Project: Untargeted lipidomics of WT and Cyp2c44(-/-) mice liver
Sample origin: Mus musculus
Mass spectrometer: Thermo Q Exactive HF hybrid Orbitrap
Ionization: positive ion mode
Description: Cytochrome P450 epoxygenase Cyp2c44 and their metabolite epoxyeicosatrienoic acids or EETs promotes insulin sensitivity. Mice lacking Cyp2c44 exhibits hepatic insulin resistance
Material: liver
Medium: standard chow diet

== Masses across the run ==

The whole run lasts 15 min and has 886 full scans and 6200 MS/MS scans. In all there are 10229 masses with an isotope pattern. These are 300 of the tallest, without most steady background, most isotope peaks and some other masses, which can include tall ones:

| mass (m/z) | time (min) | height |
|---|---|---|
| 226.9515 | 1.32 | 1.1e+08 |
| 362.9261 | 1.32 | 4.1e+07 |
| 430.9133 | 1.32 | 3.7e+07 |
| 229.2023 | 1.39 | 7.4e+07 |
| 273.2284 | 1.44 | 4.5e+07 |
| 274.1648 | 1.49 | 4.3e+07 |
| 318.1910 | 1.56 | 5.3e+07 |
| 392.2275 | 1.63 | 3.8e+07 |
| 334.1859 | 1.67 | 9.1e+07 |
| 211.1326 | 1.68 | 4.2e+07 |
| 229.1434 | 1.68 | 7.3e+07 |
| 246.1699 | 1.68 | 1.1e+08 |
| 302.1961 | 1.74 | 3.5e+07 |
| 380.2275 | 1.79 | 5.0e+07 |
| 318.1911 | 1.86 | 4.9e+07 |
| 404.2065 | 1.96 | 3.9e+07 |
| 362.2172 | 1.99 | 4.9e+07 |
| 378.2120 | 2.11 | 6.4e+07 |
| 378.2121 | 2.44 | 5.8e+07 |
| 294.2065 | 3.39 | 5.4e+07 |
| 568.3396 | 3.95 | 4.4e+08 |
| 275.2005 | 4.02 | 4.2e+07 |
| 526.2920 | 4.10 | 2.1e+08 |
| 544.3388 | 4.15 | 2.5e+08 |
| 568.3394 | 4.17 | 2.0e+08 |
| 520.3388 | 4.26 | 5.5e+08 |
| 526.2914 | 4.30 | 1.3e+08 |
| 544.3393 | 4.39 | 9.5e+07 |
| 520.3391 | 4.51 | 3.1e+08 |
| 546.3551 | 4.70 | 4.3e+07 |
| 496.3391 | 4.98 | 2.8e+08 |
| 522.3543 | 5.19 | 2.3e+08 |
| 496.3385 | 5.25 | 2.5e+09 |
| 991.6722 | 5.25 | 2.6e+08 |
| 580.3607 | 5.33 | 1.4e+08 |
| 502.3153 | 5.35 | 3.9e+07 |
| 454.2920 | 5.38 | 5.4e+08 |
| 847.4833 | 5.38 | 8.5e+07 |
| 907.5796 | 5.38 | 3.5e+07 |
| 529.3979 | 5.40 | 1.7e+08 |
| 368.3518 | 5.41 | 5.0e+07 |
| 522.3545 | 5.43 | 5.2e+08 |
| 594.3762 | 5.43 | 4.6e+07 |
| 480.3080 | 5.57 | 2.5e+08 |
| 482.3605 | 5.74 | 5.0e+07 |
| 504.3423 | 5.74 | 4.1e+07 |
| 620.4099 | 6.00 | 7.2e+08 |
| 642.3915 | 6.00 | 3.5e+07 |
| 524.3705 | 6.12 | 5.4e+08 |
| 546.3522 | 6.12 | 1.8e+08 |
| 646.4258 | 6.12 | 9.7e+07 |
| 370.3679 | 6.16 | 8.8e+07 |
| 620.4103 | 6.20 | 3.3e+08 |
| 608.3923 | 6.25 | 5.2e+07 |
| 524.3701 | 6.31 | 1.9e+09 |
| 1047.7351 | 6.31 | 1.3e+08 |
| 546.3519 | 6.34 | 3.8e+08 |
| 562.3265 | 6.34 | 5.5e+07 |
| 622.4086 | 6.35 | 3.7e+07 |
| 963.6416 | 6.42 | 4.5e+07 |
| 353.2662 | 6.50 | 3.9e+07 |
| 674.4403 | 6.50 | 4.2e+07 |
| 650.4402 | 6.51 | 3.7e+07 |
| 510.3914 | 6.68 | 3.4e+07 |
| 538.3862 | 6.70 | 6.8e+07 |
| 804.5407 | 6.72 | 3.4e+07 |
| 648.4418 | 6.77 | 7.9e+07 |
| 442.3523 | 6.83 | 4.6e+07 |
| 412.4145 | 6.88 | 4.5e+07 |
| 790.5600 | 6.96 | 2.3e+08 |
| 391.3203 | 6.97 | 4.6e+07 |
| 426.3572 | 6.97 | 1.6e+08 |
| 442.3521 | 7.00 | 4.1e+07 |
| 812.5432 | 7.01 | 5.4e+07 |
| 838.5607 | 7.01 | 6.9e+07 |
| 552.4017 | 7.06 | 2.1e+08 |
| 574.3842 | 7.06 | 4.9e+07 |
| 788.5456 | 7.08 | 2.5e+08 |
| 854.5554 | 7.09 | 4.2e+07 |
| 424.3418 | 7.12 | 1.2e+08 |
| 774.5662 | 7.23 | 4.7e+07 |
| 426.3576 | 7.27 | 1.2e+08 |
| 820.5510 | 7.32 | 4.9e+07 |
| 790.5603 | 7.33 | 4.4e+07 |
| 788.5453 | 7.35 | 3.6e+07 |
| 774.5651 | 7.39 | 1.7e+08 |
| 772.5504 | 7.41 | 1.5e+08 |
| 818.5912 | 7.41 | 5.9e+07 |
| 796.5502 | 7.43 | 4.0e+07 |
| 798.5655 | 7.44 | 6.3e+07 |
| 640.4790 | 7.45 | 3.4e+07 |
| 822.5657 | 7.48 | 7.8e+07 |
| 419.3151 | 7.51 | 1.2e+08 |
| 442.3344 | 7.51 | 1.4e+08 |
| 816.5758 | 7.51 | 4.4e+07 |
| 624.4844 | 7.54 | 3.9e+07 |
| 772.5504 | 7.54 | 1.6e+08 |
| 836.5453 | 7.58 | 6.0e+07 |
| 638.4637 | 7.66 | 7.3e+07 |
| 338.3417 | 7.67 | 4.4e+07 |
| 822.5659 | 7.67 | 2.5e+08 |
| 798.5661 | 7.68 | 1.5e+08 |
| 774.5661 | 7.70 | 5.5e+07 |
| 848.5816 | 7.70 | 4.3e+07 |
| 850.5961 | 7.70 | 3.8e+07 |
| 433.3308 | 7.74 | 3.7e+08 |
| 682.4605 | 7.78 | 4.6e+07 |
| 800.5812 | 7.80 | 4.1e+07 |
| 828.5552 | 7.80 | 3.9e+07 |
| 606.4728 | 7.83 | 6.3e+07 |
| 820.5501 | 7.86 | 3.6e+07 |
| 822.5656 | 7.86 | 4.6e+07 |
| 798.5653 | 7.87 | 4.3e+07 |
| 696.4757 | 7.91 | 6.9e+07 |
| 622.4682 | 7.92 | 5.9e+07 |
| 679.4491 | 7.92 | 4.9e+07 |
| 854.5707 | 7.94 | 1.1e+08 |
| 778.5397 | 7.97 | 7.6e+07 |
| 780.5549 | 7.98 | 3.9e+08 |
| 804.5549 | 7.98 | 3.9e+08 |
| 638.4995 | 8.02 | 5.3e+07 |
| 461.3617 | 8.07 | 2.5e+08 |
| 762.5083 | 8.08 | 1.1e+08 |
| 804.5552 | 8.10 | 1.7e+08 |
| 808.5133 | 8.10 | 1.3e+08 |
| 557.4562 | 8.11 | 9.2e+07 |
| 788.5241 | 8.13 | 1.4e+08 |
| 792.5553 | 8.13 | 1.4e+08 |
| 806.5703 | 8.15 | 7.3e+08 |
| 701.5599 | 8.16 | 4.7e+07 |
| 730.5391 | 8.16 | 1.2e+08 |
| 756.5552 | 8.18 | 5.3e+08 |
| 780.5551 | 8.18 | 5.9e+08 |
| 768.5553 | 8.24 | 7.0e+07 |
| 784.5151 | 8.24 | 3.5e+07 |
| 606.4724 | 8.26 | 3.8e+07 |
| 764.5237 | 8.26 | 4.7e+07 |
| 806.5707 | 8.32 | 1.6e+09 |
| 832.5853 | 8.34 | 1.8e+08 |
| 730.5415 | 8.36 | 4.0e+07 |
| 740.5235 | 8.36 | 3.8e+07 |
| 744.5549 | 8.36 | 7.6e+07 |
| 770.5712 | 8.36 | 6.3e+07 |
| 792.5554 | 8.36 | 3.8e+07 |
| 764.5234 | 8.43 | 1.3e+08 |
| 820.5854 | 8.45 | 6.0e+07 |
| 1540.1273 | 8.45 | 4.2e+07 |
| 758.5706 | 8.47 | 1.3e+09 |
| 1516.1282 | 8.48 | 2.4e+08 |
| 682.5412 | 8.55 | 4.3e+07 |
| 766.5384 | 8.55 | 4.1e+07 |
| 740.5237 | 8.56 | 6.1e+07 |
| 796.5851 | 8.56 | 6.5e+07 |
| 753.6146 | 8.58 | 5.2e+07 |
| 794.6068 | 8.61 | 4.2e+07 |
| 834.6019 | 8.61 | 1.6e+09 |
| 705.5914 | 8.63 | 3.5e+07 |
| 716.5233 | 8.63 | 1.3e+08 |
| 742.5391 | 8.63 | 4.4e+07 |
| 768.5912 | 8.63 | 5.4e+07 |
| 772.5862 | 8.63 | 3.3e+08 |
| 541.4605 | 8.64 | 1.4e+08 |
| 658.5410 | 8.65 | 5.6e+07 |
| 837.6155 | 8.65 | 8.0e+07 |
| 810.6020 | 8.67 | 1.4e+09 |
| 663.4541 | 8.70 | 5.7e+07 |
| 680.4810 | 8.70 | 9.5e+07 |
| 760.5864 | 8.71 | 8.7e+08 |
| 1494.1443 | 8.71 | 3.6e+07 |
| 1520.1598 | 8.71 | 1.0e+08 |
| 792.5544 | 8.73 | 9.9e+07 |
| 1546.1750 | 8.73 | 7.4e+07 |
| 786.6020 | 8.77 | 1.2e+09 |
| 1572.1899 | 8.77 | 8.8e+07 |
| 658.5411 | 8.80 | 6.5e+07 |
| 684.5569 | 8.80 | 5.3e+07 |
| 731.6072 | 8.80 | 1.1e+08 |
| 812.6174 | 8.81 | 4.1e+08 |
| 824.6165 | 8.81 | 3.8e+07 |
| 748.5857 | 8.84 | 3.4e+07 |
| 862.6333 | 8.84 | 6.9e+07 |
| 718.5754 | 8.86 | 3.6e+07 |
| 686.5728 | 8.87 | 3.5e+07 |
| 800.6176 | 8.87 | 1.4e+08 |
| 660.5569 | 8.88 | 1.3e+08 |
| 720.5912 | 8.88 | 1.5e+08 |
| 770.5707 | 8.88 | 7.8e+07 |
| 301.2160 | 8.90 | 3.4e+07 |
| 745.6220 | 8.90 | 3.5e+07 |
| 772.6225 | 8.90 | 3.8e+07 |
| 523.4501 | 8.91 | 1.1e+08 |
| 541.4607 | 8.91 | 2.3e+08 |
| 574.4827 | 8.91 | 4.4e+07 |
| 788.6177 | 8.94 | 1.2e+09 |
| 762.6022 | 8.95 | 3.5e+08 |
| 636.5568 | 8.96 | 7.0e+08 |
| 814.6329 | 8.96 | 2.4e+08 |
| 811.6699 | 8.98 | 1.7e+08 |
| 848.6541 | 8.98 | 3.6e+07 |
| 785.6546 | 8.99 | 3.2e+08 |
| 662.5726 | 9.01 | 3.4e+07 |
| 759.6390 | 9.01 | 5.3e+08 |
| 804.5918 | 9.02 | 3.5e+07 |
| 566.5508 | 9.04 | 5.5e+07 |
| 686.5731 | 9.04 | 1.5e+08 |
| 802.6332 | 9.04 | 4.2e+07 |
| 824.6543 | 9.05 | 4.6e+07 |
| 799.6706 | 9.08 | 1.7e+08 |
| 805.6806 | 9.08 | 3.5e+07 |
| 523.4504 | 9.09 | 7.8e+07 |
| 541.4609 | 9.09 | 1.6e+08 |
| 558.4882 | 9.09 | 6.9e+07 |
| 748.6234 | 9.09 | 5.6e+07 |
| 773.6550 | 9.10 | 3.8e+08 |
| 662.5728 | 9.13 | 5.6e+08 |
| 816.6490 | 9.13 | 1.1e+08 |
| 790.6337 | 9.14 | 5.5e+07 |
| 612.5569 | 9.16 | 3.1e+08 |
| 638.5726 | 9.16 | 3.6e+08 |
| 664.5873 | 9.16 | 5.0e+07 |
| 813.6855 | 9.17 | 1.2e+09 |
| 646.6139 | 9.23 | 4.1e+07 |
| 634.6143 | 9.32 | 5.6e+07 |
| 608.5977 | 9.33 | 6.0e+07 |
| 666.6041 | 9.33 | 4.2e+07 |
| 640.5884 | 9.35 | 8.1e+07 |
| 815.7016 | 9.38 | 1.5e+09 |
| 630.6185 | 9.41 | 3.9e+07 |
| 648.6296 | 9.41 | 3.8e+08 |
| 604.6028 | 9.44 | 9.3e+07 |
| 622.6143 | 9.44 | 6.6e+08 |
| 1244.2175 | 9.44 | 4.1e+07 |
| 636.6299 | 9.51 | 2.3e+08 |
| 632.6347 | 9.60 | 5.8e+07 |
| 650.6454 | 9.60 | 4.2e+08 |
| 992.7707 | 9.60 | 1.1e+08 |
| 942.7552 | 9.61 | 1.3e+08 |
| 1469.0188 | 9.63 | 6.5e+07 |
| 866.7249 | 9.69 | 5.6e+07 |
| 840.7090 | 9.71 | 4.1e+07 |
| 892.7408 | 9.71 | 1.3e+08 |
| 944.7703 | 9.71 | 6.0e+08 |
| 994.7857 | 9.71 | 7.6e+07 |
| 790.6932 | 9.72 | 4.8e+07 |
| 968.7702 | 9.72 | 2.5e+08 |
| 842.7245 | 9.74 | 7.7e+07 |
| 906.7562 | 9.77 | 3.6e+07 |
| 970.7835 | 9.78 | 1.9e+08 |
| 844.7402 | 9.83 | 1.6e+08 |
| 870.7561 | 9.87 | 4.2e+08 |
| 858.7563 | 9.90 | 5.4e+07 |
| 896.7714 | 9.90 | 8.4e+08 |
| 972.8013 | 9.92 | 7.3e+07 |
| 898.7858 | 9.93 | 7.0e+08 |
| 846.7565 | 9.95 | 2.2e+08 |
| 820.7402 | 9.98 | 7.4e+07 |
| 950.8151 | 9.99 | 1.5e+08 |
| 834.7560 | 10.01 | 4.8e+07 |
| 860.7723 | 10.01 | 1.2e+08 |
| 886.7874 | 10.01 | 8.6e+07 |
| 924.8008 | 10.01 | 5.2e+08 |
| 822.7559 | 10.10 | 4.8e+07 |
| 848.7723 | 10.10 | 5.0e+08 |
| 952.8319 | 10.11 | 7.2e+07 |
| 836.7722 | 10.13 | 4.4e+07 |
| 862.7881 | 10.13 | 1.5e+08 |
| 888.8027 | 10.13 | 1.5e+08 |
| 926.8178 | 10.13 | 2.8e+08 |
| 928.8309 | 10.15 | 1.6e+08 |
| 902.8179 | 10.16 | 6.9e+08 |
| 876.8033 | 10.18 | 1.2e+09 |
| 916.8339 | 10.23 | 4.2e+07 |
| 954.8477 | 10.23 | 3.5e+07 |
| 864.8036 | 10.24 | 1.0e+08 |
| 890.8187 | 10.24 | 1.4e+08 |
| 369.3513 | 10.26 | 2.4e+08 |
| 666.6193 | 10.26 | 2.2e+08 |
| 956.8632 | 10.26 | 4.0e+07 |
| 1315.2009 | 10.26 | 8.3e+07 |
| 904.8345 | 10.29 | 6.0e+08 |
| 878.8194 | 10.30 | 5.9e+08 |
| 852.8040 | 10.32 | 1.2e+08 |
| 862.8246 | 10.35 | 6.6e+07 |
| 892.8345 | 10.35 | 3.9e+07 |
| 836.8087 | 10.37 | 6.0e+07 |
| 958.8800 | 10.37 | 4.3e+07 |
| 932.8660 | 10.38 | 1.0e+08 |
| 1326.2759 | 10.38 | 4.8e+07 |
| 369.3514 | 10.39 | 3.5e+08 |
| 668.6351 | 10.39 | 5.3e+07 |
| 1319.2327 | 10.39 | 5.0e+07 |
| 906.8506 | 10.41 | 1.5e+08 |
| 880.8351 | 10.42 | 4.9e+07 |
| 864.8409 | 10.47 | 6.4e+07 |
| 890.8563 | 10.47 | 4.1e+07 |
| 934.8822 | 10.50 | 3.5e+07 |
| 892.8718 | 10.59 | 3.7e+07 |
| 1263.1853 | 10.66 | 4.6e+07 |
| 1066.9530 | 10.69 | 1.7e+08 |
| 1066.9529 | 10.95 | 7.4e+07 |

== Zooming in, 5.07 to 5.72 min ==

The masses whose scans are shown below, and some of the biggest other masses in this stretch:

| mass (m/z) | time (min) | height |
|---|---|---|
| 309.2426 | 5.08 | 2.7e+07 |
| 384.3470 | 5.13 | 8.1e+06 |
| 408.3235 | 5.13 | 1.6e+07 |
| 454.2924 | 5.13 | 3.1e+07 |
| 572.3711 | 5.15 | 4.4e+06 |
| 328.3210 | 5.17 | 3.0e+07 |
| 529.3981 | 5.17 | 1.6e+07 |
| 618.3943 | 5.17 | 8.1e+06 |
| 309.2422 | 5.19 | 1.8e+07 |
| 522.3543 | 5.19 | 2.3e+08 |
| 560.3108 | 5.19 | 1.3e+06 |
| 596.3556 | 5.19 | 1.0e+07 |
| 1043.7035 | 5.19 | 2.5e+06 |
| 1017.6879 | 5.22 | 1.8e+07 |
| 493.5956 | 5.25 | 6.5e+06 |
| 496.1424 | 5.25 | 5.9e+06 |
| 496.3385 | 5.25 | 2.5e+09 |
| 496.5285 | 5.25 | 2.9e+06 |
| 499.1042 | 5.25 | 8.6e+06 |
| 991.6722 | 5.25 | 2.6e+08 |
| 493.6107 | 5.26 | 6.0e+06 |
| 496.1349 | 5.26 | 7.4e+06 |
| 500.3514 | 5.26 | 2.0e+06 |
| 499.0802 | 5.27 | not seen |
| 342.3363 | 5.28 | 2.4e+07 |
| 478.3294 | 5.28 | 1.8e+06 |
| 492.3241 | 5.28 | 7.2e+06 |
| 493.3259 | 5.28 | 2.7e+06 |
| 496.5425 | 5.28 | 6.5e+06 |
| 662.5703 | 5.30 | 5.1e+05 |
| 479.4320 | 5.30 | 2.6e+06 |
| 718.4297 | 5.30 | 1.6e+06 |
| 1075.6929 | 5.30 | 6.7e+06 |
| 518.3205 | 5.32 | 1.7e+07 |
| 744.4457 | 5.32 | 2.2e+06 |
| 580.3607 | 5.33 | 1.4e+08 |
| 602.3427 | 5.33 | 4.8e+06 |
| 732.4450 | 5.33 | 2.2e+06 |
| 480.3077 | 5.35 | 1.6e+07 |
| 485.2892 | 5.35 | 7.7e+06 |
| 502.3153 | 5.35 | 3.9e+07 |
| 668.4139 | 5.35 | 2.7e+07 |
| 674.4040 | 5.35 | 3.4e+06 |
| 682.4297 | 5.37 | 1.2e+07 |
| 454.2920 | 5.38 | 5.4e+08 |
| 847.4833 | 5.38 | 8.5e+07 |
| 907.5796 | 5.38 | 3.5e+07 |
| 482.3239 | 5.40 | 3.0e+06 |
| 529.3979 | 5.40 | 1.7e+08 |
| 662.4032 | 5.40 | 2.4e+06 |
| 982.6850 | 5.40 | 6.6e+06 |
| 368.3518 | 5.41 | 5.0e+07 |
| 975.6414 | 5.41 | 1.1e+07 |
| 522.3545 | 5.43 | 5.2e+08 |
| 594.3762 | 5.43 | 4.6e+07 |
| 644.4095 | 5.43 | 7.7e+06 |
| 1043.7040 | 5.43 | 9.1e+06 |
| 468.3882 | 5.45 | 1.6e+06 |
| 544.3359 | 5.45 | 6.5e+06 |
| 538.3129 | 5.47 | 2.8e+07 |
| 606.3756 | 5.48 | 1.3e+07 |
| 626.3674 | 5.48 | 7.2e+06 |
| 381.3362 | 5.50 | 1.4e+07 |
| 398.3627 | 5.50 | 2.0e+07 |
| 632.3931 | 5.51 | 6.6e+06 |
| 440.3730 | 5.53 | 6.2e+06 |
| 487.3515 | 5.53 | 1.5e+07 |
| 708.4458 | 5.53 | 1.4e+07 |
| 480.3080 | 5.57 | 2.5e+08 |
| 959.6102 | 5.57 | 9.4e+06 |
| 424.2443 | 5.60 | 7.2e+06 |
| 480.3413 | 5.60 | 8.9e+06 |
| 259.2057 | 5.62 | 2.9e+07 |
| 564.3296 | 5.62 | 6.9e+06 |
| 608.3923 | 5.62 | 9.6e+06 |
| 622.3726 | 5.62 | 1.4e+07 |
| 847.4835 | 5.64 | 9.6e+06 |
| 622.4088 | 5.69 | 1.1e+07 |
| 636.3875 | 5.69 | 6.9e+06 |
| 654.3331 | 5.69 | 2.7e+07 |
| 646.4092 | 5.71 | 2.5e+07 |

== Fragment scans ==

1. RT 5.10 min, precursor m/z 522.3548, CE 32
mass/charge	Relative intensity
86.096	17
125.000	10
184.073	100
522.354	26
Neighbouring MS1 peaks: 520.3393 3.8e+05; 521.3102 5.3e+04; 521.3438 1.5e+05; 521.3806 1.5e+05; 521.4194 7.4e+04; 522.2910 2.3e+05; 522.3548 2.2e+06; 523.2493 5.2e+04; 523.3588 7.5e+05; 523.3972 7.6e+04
Lipid: LPC 18:1 (C26H52NO7P, [M+H]+). Double-bond position and branching are not determined.
Peak assignments:
522.354: precursor
184.073: C5H15NO4P+
125.000: C2H6O4P+
86.096: C5H12N+

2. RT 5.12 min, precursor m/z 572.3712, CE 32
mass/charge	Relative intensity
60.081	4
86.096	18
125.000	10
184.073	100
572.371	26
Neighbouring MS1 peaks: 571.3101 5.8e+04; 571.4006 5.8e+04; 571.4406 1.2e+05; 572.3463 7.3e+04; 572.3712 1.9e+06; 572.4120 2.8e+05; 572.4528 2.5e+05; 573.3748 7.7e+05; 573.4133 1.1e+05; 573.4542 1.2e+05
Level 3: LPC 22:4 | C30H54NO7P | [M+H]+.
Peak assignments:
572.371: precursor
184.073: C5H15NO4P+
125.000: C2H6O4P+
86.096: C5H12N+
60.081: C3H10N+

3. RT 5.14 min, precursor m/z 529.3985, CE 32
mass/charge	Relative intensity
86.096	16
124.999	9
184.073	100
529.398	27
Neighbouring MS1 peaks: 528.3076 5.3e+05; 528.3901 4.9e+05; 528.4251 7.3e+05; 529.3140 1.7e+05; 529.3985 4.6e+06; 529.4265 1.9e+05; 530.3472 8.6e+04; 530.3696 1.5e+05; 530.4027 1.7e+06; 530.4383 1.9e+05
Tentative formulas, best first: C25H58N2O7P+ 0.53. If C25H58N2O7P+: assigned product ions: 184.073 C5H15NO4P+, 124.999 C2H6O4P+, 86.096 C5H12N+. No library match.

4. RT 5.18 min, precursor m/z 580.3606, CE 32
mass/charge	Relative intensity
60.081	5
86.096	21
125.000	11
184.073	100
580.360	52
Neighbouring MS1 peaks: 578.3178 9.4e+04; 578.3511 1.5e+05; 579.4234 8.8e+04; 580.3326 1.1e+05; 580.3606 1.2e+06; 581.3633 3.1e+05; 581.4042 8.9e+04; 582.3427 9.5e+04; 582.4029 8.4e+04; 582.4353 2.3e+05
Likely formula C28H54NO9P ([M+H]+, ion C28H55NO9P+). Estimated probability 0.79.
Peak assignments:
580.360: precursor
184.073: C5H15NO4P+
125.000: C2H6O4P+
86.096: C5H12N+
60.081: C3H10N+

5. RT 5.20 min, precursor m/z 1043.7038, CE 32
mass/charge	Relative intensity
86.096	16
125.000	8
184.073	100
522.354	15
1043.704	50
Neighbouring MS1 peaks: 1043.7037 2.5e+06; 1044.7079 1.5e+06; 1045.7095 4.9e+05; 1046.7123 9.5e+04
Appears at about the same time as scan 1, and the two masses fit one molecule, C26H52NO7P, as [M+H]+ there and [2M+H]+ here. Likely the lipid LPC 18:1 (C26H52NO7P, [2M+H]+). This ion alone may not settle the call. Estimated probability 0.81.
Peak assignments:
1043.704: precursor
184.073: C5H15NO4P+
125.000: C2H6O4P+
86.096: C5H12N+

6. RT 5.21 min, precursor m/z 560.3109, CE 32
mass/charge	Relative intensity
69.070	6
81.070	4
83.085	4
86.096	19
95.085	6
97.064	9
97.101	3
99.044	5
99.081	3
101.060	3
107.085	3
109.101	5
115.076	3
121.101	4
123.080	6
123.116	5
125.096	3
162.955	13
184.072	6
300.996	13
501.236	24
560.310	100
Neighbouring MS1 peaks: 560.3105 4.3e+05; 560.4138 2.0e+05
Comes out with scan 1, and together they fit one molecule, C26H52NO7P, as [M+H]+ there and [M+K]+ here. Likely the lipid LPC 18:1 (C26H52NO7P, [M+K]+). This ion alone may not settle the call. Estimated probability 0.71.
Peak assignments:
560.310: precursor
501.236: C23H43KO7P+ (loss of C3H9N)
162.955: C2H5KO4P+
125.096: C8H13O+
115.076: C6H11O2+
109.101: C8H13+
107.085: C8H11+
101.060: C5H9O2+
99.081: C6H11O+
99.044: C5H7O2+
97.101: C7H13+
97.064: C6H9O+
95.085: C7H11+
86.096: C5H12N+
83.085: C6H11+
81.070: C6H9+
69.070: C5H9+

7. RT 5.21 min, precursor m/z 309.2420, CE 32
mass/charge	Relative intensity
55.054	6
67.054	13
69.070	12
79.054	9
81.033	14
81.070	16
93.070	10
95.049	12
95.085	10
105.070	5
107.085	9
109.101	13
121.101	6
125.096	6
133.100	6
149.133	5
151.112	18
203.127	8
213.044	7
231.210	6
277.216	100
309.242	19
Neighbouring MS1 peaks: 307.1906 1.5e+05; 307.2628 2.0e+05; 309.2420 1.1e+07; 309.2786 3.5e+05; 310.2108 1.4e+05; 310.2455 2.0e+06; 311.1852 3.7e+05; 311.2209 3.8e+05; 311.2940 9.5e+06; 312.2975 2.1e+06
A weak lead: FA 18:3;O methyl ester, C19H32O3, [M+H]+. Estimated probability 0.62.
Peak assignments:
309.242: precursor
277.216: C18H29O2+ (loss of CH4O)
231.210: C17H27+ (loss of C2H6O3)
151.112: C10H15O+
149.133: C11H17+
133.100: C10H13+
125.096: C8H13O+
109.101: C8H13+
107.085: C8H11+
105.070: C8H9+
95.085: C7H11+
95.049: C6H7O+
93.070: C7H9+
81.070: C6H9+
81.033: C5H5O+
79.054: C6H7+
69.070: C5H9+
67.054: C5H7+
55.054: C4H7+

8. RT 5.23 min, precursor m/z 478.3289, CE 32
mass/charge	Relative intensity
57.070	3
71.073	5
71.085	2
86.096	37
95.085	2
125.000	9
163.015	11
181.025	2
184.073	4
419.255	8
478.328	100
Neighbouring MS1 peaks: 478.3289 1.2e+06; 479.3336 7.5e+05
Precursor loses C3H9N to 419.255. By mass alone: 86.096 C5H12N+, 71.085 C5H11+, 57.070 C4H9+. No formula scored well. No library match.

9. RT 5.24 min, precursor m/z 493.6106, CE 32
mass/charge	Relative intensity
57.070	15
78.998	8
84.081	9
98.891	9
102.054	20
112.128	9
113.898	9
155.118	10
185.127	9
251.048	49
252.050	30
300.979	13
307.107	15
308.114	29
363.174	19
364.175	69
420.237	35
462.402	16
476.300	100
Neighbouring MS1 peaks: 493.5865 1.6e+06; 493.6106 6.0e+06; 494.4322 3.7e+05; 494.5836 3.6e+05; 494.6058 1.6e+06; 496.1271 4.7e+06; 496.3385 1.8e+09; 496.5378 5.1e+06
By mass alone: 155.118 C8H15N2O+, 102.054 C4H8NO2+, 84.081 C5H10N+, 57.070 C4H9+. No formula scored well. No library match.

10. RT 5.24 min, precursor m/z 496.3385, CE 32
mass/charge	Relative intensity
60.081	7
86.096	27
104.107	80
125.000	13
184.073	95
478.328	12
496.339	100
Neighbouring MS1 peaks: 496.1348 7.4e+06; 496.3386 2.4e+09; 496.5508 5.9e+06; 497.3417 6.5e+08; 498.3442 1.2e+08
Fragments are those of a lysophosphatidylcholine. Mass fits LPC 16:0, C24H50NO7P, as [M+H]+.
Peak assignments:
496.339: precursor
478.328: C24H49NO6P+ (loss of H2O)
184.073: C5H15NO4P+
125.000: C2H6O4P+
104.107: C5H14NO+
86.096: C5H12N+
60.081: C3H10N+

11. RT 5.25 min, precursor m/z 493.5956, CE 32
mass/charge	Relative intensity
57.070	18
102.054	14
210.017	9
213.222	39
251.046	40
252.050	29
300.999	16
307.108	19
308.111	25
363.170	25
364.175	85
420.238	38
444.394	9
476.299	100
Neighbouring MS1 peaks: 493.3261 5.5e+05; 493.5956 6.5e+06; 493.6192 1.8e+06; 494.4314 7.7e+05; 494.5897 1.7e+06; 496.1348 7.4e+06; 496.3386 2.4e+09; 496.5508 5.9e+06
By mass alone: 102.054 C4H8NO2+, 57.070 C4H9+. No formula scored well. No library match.

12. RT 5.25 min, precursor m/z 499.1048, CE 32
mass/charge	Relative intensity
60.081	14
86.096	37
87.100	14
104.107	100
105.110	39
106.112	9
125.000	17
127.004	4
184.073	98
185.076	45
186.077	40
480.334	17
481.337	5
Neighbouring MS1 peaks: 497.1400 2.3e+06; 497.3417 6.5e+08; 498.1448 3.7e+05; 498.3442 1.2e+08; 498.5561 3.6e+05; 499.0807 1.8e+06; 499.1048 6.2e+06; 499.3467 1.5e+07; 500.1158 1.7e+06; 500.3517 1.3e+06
By mass alone: 104.107 C5H14NO+, 86.096 C5H12N+, 60.081 C3H10N+. Possible markers: 104.107 (choline). No formula scored well. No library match. The spectrum may be mixed.

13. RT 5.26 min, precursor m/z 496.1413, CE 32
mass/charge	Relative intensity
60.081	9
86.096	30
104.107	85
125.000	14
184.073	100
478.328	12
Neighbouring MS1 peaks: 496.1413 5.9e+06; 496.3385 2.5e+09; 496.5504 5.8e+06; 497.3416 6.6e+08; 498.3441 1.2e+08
By mass alone: 104.107 C5H14NO+, 86.096 C5H12N+, 60.081 C3H10N+. Possible markers: 104.107 (choline). Tentative formulas, best first: C20H27NNaO12+ 0.31. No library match. The spectrum may be mixed.

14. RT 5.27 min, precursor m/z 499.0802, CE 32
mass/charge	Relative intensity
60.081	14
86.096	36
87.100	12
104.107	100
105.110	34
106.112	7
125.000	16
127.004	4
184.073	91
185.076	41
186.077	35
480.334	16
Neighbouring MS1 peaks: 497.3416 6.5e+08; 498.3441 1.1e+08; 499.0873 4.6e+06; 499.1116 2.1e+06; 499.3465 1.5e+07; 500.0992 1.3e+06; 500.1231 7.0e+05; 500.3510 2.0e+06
By mass alone: 104.107 C5H14NO+, 86.096 C5H12N+, 60.081 C3H10N+. Possible markers: 104.107 (choline). No formula scored well. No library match.

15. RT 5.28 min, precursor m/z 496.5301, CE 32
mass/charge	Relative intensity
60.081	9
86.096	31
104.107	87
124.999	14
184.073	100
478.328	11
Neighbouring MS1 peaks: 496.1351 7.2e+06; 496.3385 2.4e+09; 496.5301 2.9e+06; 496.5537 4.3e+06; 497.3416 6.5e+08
By mass alone: 104.107 C5H14NO+, 86.096 C5H12N+, 60.081 C3H10N+. Possible markers: 104.107 (choline). No formula scored well. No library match. The spectrum may be mixed.

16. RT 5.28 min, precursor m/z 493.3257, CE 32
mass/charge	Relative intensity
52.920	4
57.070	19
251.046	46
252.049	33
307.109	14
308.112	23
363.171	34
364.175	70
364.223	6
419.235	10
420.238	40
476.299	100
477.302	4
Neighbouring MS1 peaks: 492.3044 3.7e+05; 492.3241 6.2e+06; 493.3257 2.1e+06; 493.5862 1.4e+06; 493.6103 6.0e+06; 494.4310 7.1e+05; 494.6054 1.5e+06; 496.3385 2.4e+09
Ion formula probably C28H47NO4P+. The selected precursor is its M+1 isotope peak. The spectrum may be mixed.

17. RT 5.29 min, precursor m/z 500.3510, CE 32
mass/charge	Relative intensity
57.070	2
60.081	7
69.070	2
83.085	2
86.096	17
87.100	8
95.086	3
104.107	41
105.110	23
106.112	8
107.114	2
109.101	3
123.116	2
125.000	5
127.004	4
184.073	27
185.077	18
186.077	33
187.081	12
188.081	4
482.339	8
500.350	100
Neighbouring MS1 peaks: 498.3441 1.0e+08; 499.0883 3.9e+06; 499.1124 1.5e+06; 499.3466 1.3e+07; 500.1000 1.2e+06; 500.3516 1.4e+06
Precursor loses H2O to 482.339. By mass alone: 109.101 C8H13+, 104.107 C5H14NO+, 95.086 C7H11+, 86.096 C5H12N+, 60.081 C3H10N+. Possible markers: 104.107 (choline). No formula scored well. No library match.

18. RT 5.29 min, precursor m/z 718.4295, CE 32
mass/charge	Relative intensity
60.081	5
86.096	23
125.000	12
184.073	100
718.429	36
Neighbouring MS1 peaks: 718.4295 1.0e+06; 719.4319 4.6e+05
Likely the lipid PC 28:4;O3 (C36H64NO11P, [M+H]+). Estimated probability 0.74.
Peak assignments:
718.429: precursor
184.073: C5H15NO4P+
125.000: C2H6O4P+
86.096: C5H12N+
60.081: C3H10N+

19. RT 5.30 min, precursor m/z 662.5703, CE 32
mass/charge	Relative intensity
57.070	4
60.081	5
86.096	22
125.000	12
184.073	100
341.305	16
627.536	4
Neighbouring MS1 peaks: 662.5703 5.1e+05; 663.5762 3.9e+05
By mass alone: 86.096 C5H12N+. Tentative formulas, best first: C39H77NNaO5+ 0.11. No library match.

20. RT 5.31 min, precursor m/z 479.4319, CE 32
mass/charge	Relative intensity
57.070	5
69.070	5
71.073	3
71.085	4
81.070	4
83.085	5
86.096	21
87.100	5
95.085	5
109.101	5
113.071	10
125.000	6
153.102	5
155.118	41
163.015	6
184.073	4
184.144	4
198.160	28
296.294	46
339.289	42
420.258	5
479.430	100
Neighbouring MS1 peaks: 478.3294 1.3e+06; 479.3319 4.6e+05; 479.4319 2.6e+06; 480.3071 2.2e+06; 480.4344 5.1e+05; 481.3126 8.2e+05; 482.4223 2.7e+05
By mass alone: 113.071 C5H9N2O+, 109.101 C8H13+, 95.085 C7H11+, 86.096 C5H12N+, 83.085 C6H11+, 81.070 C6H9+, 71.085 C5H11+, 69.070 C5H9+, 57.070 C4H9+. Tentative formulas, best first: C28H55N4O2+ 0.27. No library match.

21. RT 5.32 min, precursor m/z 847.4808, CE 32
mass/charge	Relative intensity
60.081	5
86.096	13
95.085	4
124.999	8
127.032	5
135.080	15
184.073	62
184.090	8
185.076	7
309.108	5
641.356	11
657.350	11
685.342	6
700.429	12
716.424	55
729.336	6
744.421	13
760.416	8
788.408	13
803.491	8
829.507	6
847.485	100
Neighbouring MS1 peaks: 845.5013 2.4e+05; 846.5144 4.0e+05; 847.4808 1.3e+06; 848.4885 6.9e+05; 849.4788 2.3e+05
Precursor loses CO2 to 803.491, C3H9N to 788.408. By mass alone: 95.085 C7H11+, 86.096 C5H12N+, 60.081 C3H10N+. No formula scored well. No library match.

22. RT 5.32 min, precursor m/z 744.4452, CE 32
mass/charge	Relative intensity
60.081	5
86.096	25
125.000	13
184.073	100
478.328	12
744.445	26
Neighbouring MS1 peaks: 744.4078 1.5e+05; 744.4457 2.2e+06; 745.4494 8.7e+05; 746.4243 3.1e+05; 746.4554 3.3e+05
Tentative formulas, best first: C38H67NO11P+ 0.72. Top candidate: [M+H]+ of C38H66NO11P. If C38H67NO11P+: assigned product ions: 478.328 C24H49NO6P+, 184.073 C5H15NO4P+, 125.000 C2H6O4P+, 86.096 C5H12N+, 60.081 C3H10N+. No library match.

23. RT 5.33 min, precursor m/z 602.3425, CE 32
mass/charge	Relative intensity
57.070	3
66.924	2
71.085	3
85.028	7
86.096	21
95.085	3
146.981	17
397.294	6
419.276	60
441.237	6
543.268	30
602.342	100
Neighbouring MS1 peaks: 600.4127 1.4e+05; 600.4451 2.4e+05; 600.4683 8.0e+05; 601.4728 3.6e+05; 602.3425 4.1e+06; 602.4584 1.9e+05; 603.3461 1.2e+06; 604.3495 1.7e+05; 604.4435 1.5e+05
Elutes with scan 4, and together they fit one molecule, C28H54NO9P, as [M+H]+ there and [M+Na]+ here. A weak lead: PC 20:1;O, C28H54NO9P, [M+Na]+. Estimated probability 0.68.
Peak assignments:
602.342: precursor
543.268: C25H45NaO9P+ (loss of C3H9N)
441.237: C21H39NaO6P+
146.981: C2H5NaO4P+
95.085: C7H11+
86.096: C5H12N+
85.028: C4H5O2+
71.085: C5H11+
57.070: C4H9+

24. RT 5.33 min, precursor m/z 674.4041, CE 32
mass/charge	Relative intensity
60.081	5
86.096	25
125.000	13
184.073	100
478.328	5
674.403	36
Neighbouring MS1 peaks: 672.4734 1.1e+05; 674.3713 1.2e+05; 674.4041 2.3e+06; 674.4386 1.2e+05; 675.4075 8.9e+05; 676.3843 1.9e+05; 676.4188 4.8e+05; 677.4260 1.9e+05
Likely formula C34H60NO10P ([M+H]+, ion C34H61NO10P+). Estimated probability 0.72.
Peak assignments:
674.403: precursor
184.073: C5H15NO4P+
125.000: C2H6O4P+
86.096: C5H12N+
60.081: C3H10N+

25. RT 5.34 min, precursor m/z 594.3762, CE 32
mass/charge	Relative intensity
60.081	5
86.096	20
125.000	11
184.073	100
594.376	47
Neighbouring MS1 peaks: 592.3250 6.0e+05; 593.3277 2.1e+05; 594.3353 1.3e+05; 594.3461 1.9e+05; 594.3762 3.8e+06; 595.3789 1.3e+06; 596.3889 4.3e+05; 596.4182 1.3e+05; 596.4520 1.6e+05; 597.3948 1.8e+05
Likely the lipid PC 21:1;O (C29H57NO9P, [M]+). Estimated probability 0.85.
Peak assignments:
594.376: precursor
184.073: C5H15NO4P+
125.000: C2H6O4P+
86.096: C5H12N+
60.081: C3H10N+

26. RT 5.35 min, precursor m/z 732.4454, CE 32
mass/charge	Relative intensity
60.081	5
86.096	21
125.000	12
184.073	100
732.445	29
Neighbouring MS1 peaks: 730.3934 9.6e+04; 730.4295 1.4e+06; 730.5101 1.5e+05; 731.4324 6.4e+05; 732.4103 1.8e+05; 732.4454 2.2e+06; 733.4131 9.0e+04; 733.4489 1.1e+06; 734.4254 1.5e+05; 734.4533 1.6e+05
Ion formula probably C37H67NO11P+. Estimated probability 0.65.
Peak assignments:
732.445: precursor
184.073: C5H15NO4P+
125.000: C2H6O4P+
86.096: C5H12N+
60.081: C3H10N+

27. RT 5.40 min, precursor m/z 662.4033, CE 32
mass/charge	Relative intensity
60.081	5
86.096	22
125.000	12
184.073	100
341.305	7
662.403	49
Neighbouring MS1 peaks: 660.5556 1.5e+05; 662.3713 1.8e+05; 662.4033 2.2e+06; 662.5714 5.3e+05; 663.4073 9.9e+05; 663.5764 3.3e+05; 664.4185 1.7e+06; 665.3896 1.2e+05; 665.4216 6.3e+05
Ion formula probably C33H61NO10P+.
Peak assignments:
662.403: precursor
341.305: C21H41O3+
184.073: C5H15NO4P+
125.000: C2H6O4P+
86.096: C5H12N+
60.081: C3H10N+

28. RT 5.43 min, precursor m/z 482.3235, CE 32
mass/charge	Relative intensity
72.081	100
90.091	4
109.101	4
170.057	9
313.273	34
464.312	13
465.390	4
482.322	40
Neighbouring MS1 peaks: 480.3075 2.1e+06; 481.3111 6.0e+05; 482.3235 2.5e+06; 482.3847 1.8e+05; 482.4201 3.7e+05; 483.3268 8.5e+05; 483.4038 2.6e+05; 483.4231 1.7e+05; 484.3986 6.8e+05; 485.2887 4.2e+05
Tentatively CCCCCCCCCCCCCCCC(=O)OCC(O)COP(=O)(O)OCCN(C)C or a related isomer (C23H48NO7P, [M+H]+). Estimated probability 0.52. Likely class: Glycerophospholipids.
Peak assignments:
482.322: precursor
464.312: C23H47NO6P+ (loss of H2O)
313.273: C19H37O3+
170.057: C4H13NO4P+
109.101: C8H13+
90.091: C4H12NO+
72.081: C4H10N+

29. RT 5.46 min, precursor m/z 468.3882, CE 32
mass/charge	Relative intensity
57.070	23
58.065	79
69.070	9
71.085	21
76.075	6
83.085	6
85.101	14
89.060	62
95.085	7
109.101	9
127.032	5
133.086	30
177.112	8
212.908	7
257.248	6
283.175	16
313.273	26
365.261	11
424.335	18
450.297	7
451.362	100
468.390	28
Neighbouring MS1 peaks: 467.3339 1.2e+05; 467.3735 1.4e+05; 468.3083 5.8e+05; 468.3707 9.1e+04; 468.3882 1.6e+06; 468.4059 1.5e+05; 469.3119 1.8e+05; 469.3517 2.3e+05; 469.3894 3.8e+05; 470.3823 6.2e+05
Ion formula probably C24H54NO7+. A better scan would help confirm this. Estimated probability 0.89.
Peak assignments:
468.390: precursor
451.362: C24H51O7+ (loss of NH3)
283.175: C12H27O7+
257.248: C16H33O2+
109.101: C8H13+
95.085: C7H11+
85.101: C6H13+
83.085: C6H11+
71.085: C5H11+
69.070: C5H9+
57.070: C4H9+

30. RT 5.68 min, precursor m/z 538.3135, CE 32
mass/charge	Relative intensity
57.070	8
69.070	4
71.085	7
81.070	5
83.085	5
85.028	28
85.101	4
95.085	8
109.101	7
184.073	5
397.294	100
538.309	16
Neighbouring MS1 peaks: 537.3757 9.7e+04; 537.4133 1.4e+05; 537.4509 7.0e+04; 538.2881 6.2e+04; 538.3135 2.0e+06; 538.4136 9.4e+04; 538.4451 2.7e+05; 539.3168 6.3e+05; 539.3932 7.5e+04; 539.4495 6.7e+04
Ion formula C25H49NO9P+; adduct and structure open. Estimated probability 0.95. Likely class: Glycerophospholipids.
Peak assignments:
538.309: precursor
397.294: C23H41O5+
184.073: C5H15NO4P+
109.101: C8H13+
95.085: C7H11+
85.101: C6H13+
85.028: C4H5O2+
83.085: C6H11+
81.070: C6H9+
71.085: C5H11+
69.070: C5H9+
57.070: C4H9+

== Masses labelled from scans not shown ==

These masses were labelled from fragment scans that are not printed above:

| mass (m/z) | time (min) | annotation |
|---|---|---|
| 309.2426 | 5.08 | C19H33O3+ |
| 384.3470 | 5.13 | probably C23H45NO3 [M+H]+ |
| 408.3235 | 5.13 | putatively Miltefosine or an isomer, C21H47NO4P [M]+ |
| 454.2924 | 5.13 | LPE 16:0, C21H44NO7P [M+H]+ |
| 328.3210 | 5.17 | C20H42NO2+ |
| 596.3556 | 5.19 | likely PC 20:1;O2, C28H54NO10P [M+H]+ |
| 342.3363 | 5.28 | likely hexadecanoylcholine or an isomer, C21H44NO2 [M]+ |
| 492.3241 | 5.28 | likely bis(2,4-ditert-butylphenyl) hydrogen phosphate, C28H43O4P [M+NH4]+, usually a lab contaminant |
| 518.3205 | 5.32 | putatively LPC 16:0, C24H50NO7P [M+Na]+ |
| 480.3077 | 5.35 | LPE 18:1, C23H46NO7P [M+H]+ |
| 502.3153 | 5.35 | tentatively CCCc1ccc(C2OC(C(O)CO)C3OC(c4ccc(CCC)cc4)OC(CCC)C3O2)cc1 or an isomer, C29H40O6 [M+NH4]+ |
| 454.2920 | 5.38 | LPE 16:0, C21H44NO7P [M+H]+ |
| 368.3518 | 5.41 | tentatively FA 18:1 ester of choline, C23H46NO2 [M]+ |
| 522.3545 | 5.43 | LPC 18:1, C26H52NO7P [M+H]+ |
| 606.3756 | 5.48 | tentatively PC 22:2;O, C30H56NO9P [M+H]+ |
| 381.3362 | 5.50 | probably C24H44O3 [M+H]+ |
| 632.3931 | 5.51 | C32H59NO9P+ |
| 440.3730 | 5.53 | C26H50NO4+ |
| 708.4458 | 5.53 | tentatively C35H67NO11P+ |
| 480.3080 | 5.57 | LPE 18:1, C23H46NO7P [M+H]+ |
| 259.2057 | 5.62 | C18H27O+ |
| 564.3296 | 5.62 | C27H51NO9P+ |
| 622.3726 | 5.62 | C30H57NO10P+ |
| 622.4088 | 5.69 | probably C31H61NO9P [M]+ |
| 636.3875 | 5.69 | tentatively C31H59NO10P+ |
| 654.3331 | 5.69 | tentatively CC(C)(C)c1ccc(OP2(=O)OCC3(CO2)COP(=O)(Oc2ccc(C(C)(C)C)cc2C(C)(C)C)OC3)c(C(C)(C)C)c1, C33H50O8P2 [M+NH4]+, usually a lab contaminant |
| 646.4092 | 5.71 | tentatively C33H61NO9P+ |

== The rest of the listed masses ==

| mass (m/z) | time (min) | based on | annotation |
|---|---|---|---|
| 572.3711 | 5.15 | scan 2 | LPC 22:4, C30H54NO7P [M+H]+ |
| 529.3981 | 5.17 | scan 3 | unassigned |
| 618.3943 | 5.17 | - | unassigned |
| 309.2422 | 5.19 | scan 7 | tentatively FA 18:3;O methyl ester, C19H32O3 [M+H]+ |
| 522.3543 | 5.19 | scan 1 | LPC 18:1, C26H52NO7P [M+H]+ |
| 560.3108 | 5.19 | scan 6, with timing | probably [M+K]+ of the molecule that gives 522.3543 (LPC 18:1) |
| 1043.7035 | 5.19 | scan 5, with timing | probably [2M+H]+ of the molecule that gives 522.3543 (LPC 18:1) |
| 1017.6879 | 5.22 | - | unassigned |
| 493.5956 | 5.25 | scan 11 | unassigned |
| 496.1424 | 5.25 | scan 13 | unassigned |
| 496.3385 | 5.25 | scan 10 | LPC 16:0, C24H50NO7P [M+H]+ |
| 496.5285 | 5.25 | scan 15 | unassigned |
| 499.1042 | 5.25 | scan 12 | unassigned |
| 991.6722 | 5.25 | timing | probably [2M+H]+ of the molecule that gives 496.3385 (LPC 16:0) |
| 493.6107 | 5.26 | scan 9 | unassigned |
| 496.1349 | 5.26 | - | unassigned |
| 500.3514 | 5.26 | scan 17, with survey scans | probably an isotope peak of 496.3385 |
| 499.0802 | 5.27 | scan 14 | unassigned |
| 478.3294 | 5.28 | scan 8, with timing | probably [M+H-H2O]+ of the molecule that gives 496.3385 (LPC 16:0) |
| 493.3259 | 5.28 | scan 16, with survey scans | probably an isotope peak of 492.3241 |
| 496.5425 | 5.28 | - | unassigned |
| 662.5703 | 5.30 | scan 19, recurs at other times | unassigned (perhaps background, or a peak's tail) |
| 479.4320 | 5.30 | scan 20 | unassigned |
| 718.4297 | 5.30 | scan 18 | likely PC 28:4;O3, C36H64NO11P [M+H]+ |
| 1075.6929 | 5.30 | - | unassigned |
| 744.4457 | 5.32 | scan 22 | unassigned |
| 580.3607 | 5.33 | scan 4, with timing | probably [M+H]+ of the molecule that gives 602.3427 (tentatively PC 20:1;O) |
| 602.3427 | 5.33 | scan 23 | tentatively PC 20:1;O, C28H54NO9P [M+Na]+ |
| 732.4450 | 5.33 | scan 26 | tentatively C37H67NO11P+ |
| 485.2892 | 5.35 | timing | probably [M+H]+ of the molecule that gives 502.3153 (C29H40O6) |
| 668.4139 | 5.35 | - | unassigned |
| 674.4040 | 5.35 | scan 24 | probably C34H60NO10P [M+H]+ |
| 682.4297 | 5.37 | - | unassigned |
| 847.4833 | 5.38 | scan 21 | unassigned |
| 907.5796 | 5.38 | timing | probably [2M+H]+ of the molecule that gives 454.2920 (LPE 16:0) |
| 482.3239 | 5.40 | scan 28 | tentatively CCCCCCCCCCCCCCCC(=O)OCC(O)COP(=O)(O)OCCN(C)C or an isomer, C23H48NO7P [M+H]+ |
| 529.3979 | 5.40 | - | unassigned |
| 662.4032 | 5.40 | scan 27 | tentatively C33H61NO10P+ |
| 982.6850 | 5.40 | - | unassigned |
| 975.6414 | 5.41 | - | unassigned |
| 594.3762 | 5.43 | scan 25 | likely PC 21:1;O, C29H57NO9P [M]+ |
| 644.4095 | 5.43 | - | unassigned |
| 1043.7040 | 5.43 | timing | probably [2M+H]+ of the molecule that gives 522.3545 (LPC 18:1) |
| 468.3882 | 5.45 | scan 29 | tentatively C24H54NO7+ |
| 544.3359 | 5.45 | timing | probably [M+Na]+ of the molecule that gives 522.3545 (LPC 18:1) |
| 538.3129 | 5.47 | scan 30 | C25H49NO9P+ |
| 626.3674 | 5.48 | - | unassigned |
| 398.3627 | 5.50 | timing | probably [M+NH4]+ of the molecule that gives 381.3362 (C24H44O3) |
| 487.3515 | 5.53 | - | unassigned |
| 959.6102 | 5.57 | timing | probably [2M+H]+ of the molecule that gives 480.3080 (LPE 18:1) |
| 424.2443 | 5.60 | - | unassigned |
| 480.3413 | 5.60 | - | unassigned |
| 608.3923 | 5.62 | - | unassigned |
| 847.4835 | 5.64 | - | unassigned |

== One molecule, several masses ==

- At 5.19 min, 3 masses probably come from one molecule, LPC 18:1 (C26H52NO7P): 522.3543 [M+H]+, 560.3108 [M+K]+ and 1043.7035 [2M+H]+.
- At 5.25 min, 3 masses probably come from one molecule, LPC 16:0 (C24H50NO7P): 496.3385 [M+H]+, 478.3294 [M+H-H2O]+ and 991.6722 [2M+H]+.
- At 5.33 min, 2 masses probably come from one molecule, tentatively PC 20:1;O (C28H54NO9P): 602.3427 [M+Na]+ and 580.3607 [M+H]+.
- At 5.35 min, 2 masses probably come from one molecule, tentatively CCCc1ccc(C2OC(C(O)CO)C3OC(c4ccc(CCC)cc4)OC(CCC)C3O2)cc1 or an isomer (C29H40O6): 502.3153 [M+NH4]+ and 485.2892 [M+H]+.
- At 5.38 min, 2 masses probably come from one molecule, LPE 16:0 (C21H44NO7P): 454.2920 [M+H]+ and 907.5796 [2M+H]+.
- At 5.43 min, 3 masses probably come from one molecule, LPC 18:1 (C26H52NO7P): 522.3545 [M+H]+, 544.3359 [M+Na]+ and 1043.7040 [2M+H]+.
- At 5.50 min, 2 masses probably come from one molecule, C24H44O3: 381.3362 [M+H]+ and 398.3627 [M+NH4]+.
- At 5.57 min, 2 masses probably come from one molecule, LPE 18:1 (C23H46NO7P): 480.3080 [M+H]+ and 959.6102 [2M+H]+.